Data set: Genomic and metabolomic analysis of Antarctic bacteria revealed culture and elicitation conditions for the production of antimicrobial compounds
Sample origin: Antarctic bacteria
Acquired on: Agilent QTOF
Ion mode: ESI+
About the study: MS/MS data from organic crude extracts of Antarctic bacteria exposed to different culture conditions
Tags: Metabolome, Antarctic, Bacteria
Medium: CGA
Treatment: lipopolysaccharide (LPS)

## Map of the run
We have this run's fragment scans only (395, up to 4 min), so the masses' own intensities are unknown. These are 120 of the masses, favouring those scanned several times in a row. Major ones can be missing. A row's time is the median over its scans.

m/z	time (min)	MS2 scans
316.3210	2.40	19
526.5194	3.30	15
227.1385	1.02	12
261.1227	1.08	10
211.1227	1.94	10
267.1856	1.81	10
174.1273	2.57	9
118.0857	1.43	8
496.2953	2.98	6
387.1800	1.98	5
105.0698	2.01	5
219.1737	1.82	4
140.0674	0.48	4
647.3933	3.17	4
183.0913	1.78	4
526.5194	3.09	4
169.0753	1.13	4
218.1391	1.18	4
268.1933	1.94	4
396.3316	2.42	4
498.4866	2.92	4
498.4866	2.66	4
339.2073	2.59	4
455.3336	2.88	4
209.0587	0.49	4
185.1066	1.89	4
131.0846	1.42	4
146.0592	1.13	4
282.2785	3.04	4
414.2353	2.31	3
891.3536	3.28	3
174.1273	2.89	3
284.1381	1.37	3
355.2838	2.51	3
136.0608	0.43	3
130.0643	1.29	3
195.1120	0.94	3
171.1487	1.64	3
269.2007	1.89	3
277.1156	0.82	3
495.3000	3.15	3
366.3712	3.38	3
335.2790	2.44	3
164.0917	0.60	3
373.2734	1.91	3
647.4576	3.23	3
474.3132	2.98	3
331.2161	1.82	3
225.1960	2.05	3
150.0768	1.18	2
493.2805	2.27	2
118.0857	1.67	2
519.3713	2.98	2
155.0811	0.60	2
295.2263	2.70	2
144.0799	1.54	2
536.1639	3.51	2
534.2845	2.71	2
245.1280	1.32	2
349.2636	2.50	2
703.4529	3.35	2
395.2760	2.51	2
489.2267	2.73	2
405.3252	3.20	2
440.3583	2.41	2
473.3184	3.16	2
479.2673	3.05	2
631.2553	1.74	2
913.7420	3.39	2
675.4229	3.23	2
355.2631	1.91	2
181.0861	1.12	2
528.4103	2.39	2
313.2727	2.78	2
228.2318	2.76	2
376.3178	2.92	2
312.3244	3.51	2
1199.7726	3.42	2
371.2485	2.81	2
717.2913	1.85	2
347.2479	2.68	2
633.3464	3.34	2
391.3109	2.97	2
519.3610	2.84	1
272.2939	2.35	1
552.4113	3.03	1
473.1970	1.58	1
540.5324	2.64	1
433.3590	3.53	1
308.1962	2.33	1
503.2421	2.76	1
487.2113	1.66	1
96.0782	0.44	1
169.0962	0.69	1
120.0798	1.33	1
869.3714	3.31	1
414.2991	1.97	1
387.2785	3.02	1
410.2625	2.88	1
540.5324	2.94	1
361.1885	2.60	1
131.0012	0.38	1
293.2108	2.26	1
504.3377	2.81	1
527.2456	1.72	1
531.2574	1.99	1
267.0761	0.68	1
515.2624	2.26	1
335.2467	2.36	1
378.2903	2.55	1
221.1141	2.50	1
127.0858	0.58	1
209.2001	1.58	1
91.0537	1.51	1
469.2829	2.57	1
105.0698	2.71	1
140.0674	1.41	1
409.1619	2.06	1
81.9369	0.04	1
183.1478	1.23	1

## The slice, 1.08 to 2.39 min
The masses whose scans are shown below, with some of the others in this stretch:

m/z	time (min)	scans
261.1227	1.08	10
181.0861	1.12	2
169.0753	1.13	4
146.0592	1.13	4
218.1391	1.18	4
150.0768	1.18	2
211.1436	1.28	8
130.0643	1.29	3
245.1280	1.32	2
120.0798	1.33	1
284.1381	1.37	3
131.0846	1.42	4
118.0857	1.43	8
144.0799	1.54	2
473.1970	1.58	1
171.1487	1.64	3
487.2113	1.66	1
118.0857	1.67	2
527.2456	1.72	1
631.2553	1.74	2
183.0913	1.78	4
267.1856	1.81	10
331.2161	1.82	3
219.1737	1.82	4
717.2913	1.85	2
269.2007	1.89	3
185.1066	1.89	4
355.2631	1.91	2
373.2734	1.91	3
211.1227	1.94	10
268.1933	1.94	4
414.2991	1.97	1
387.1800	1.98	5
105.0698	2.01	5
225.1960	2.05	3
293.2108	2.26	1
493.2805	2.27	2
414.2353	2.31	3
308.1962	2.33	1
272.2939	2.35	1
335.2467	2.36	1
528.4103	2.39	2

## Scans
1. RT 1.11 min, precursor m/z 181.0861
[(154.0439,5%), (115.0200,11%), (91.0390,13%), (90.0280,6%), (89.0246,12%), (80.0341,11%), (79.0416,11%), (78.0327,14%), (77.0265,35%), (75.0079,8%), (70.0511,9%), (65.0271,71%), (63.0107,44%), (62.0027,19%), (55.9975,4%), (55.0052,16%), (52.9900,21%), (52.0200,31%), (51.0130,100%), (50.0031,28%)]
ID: Best ion formula, uncertain: C10H13O3+. This scan alone may not settle the call. Much of the strong signal is not assigned to this ion.

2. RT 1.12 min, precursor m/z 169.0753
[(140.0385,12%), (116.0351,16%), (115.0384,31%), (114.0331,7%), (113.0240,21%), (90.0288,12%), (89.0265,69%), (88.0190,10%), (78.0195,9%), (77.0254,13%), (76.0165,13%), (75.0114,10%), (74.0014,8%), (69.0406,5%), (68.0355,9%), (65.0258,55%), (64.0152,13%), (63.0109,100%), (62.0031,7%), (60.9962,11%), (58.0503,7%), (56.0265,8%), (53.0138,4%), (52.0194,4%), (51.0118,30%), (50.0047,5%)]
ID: Likely formula C11H8N2 ([M+H]+, ion C11H9N2+). This scan alone may not settle the call.
Chance of each structure for C11H8N2 [M+H]+: 48% Norharman, c1ccc2c(c1)[nH]c1cnccc12; 4% C1=Cc2c[nH]c3cccc(c23)C=N1; 48% something else
Peaks: m/z 62.0031 C4N+ (C7H9N lost); m/z 52.0194 C3H2N+ (C8H7N lost)

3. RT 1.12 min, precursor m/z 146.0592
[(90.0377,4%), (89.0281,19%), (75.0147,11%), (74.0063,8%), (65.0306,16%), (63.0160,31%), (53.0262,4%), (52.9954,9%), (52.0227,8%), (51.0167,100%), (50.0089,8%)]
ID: The ion is C9H8NO+. Much of the strong signal is not assigned to this ion.

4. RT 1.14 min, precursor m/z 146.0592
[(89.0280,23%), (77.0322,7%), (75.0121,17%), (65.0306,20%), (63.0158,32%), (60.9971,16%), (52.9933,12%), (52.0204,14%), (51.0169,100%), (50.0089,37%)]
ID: The ion is C9H8NO+. Much of the strong signal is not assigned to this ion.

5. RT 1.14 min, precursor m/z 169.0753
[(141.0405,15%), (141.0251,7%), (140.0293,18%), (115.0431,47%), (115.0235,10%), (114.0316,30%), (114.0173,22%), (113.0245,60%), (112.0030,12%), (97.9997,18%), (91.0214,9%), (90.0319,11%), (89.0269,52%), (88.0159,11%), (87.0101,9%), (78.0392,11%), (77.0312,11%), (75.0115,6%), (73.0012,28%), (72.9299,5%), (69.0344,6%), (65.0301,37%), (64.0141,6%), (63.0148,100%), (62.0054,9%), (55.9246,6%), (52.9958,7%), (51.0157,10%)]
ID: The ion is C11H9N2+. This scan alone may not settle the call. Much of the strong signal is not assigned to this ion.

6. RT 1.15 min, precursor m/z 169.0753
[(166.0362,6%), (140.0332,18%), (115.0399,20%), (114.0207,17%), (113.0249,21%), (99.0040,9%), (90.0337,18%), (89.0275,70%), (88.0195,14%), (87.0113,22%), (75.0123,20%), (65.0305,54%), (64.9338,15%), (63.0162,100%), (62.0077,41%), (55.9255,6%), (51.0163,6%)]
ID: The ion is C11H9N2+. This scan alone may not settle the call. Much of the strong signal is not assigned to this ion.

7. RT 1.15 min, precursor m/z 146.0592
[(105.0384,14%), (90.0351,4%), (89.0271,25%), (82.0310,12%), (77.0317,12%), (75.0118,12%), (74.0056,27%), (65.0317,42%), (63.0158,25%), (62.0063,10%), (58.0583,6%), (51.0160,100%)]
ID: The ion is C9H8NO+. Much of the strong signal is not assigned to this ion.

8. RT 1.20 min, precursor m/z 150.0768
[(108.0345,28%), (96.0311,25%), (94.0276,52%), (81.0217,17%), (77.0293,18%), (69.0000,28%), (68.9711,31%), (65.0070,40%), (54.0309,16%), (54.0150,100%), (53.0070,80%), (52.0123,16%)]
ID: Best ion formula, uncertain: C6H8N5+. This scan alone may not settle the call. Much of the strong signal is not assigned to this ion.

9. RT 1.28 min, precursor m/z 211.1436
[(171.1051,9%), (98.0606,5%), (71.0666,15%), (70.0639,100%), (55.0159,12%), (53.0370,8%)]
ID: Likely formula C11H18N2O2 ([M+H]+, ion C11H19N2O2+). Likely class: Carboxylic acids and derivatives.
Chance of each structure for C11H18N2O2 [M+H]+: 49% Cyclo(proline-leucine), CC(C)CC1NC(=O)C2CCCN2C1=O; 51% something else
Peaks: m/z 98.0606 C5H8NO+ (C6H11NO lost); m/z 70.0639 C4H8N+ (C7H11NO2 lost); m/z 53.0370 C4H5+ (C7H14N2O2 lost)

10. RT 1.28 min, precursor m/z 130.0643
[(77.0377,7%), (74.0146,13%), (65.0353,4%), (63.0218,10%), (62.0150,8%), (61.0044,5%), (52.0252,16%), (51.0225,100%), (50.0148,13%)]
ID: C9H7N, [M+H]+: Quinoline or an isomer (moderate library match). c1ccc2ncccc2c1.
Peaks: m/z 77.0377 C6H5+ (C3H3N lost); m/z 63.0218 C5H3+ (C4H5N lost); m/z 51.0225 C4H3+ (C5H5N lost)

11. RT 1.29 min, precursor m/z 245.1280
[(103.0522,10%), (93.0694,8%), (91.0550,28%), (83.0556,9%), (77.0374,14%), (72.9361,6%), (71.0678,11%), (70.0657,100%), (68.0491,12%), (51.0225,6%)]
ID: The ion is C14H17N2O2+.
Peaks: m/z 103.0522 C8H7+ (C6H10N2O2 lost); m/z 93.0694 C7H9+ (C7H8N2O2 lost); m/z 91.0550 C7H7+ (C7H10N2O2 lost); m/z 77.0374 C6H5+ (C8H12N2O2 lost); m/z 70.0657 C4H8N+ (C10H9NO2 lost); m/z 68.0491 C4H6N+ (C10H11NO2 lost); m/z 51.0225 C4H3+ (C10H14N2O2 lost)

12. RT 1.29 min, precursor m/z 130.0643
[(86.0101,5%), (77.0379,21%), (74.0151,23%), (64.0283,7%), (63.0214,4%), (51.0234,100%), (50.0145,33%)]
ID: Quinoline, C9H7N, [M+H]+, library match (level 2). SMILES c1ccc2ncccc2c1. Compound class: Organoheterocyclic compounds > Quinolines and derivatives.
Peaks: m/z 77.0379 C6H5+ phenyl; m/z 63.0214 C5H3+ (C4H5N lost); m/z 51.0234 C4H3+ (C5H5N lost)

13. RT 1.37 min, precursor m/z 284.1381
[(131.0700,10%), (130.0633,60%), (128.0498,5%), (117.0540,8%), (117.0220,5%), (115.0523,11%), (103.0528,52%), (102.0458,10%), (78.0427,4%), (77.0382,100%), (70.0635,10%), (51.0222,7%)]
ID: Level 3: C16H17N3O2 | [M+H]+ | cyclo(L-Trp-L-Pro) or isomer | O=C1NC(Cc2c[nH]c3ccccc23)C(=O)N2CCCC12. (Organic acids and derivatives / Carboxylic acids and derivatives).
Peaks: m/z 130.0633 C9H8N+ (C7H10N2O2 lost); m/z 128.0498 C9H6N+ (C7H12N2O2 lost); m/z 115.0523 C9H7+ (C7H11N3O2 lost); m/z 103.0528 C8H7+ (C8H11N3O2 lost); m/z 77.0382 C6H5+; m/z 70.0635 C4H8N+; m/z 51.0222 C4H3+

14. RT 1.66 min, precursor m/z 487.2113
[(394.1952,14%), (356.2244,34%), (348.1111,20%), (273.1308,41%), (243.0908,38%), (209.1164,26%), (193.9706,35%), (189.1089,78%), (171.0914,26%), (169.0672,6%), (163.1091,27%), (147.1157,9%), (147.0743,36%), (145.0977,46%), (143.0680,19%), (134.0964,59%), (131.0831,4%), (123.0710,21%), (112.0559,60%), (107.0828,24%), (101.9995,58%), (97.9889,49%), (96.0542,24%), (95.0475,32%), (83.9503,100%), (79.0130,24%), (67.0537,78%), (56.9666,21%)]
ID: Losses from the precursor: C12H20O10 to 163.1091. Low-mass fragments fit 134.0964 C9H12N+. No confident formula. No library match.

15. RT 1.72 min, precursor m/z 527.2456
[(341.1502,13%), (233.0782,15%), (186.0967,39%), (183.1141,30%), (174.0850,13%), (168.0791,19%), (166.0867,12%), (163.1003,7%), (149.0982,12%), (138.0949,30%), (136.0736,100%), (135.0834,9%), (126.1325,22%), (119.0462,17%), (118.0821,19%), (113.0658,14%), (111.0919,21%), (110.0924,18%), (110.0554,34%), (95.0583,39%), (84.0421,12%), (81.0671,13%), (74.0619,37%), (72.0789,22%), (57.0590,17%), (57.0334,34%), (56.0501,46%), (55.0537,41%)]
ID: Low-mass fragments fit 174.0850 C6H12N3O3+, 111.0919 C6H11N2+, 57.0334 C3H5O+, 56.0501 C3H6N+, 55.0537 C4H7+. No confident formula. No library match.

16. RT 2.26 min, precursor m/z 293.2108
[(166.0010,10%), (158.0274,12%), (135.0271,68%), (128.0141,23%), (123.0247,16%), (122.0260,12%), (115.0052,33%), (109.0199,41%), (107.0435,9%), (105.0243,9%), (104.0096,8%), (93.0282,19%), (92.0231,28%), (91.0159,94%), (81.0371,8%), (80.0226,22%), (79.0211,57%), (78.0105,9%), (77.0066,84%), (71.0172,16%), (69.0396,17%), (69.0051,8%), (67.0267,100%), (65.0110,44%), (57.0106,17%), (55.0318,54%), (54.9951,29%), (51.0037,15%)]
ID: The ion is C18H29O3+. This scan alone may not settle the call. Much of the strong signal is not assigned to this ion.

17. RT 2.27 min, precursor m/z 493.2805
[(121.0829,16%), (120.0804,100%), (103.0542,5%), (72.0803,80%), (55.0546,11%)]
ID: Low-mass fragments fit 72.0803 C4H10N+, 55.0546 C4H7+. No confident formula. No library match.

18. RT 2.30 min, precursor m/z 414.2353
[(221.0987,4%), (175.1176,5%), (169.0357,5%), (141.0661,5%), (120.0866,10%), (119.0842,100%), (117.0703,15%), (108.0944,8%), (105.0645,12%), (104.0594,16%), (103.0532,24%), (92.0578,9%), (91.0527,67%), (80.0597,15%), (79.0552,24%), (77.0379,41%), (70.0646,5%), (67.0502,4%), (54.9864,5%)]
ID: Low-mass fragments fit 117.0703 C9H9+, 105.0645 C3H9N2O2+, 79.0552 C6H7+, 70.0646 C4H8N+. No confident formula. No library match.

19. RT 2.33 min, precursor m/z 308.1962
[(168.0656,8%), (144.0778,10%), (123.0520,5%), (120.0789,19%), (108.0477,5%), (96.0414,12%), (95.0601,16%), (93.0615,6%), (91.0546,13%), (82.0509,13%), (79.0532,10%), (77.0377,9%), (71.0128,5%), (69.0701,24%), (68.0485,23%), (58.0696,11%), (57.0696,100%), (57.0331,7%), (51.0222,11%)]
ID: Best ion formula, uncertain: C16H26N3O3+.
Peaks: m/z 168.0656 C8H10NO3+ (C8H16N2 lost); m/z 120.0789 C8H10N+ (C8H16N2O3 lost); m/z 95.0601 C5H7N2+; m/z 91.0546 C7H7+; m/z 79.0532 C6H7+; m/z 77.0377 C6H5+; m/z 71.0128 C3H3O2+; m/z 69.0701 C5H9+; m/z 68.0485 C4H6N+; m/z 57.0696 C4H9+; m/z 57.0331 C3H5O+; m/z 51.0222 C4H3+

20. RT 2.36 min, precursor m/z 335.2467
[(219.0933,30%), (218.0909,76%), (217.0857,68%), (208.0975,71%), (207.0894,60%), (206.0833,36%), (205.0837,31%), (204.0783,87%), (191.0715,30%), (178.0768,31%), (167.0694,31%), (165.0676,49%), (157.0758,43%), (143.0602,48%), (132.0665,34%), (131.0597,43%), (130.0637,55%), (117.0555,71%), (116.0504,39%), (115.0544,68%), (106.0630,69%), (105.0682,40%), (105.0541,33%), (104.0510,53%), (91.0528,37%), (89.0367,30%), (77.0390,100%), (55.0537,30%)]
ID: Likely formula C23H30N2 ([M+H]+, ion C23H31N2+).
Peaks: m/z 207.0894 C14H11N2+ (C9H20 lost); m/z 157.0758 C10H9N2+ (C13H22 lost); m/z 143.0602 C9H7N2+ (C14H24 lost); m/z 131.0597 C8H7N2+; m/z 130.0637 C9H8N+; m/z 116.0504 C8H6N+; m/z 115.0544 C9H7+; m/z 105.0682 C8H9+; m/z 91.0528 C7H7+; m/z 89.0367 C7H5+; m/z 77.0390 C6H5+; m/z 55.0537 C4H7+

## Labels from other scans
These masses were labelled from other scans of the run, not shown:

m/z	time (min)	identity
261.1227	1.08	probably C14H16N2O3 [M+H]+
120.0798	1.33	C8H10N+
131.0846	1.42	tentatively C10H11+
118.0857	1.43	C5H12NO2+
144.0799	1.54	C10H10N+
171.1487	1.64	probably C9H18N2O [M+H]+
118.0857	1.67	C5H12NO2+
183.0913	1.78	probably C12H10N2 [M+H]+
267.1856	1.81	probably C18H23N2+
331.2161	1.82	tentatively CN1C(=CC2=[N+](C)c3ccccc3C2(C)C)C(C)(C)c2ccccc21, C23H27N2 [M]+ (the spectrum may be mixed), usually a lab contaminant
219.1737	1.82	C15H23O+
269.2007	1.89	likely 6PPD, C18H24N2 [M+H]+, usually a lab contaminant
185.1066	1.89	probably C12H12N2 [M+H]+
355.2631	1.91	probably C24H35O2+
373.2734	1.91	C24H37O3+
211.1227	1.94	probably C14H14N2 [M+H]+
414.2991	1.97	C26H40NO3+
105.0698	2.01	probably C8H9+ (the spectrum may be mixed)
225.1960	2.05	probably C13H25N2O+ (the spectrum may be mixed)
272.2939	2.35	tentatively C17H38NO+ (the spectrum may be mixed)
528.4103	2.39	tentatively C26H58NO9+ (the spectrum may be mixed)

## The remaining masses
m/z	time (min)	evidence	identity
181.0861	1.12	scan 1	tentatively C10H13O3+ (the spectrum may be mixed)
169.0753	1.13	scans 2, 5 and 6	probably C11H8N2 [M+H]+
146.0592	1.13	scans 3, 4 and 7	probably C9H8NO+ (the spectrum may be mixed)
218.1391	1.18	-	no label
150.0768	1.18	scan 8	tentatively C6H8N5+ (the spectrum may be mixed)
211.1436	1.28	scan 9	probably C11H18N2O2 [M+H]+
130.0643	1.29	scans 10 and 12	putatively Quinoline, C9H7N [M+H]+
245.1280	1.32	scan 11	C14H17N2O2+
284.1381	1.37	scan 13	tentatively cyclo(L-Trp-L-Pro) or an isomer, C16H17N3O2 [M+H]+
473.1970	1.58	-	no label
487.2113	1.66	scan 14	no label
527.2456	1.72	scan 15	no label
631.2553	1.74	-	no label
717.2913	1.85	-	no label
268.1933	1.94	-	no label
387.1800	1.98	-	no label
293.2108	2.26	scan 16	probably C18H29O3+ (the spectrum may be mixed)
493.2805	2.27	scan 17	no label
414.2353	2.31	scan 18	no label
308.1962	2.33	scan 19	tentatively C16H26N3O3+
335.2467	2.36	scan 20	probably C23H30N2 [M+H]+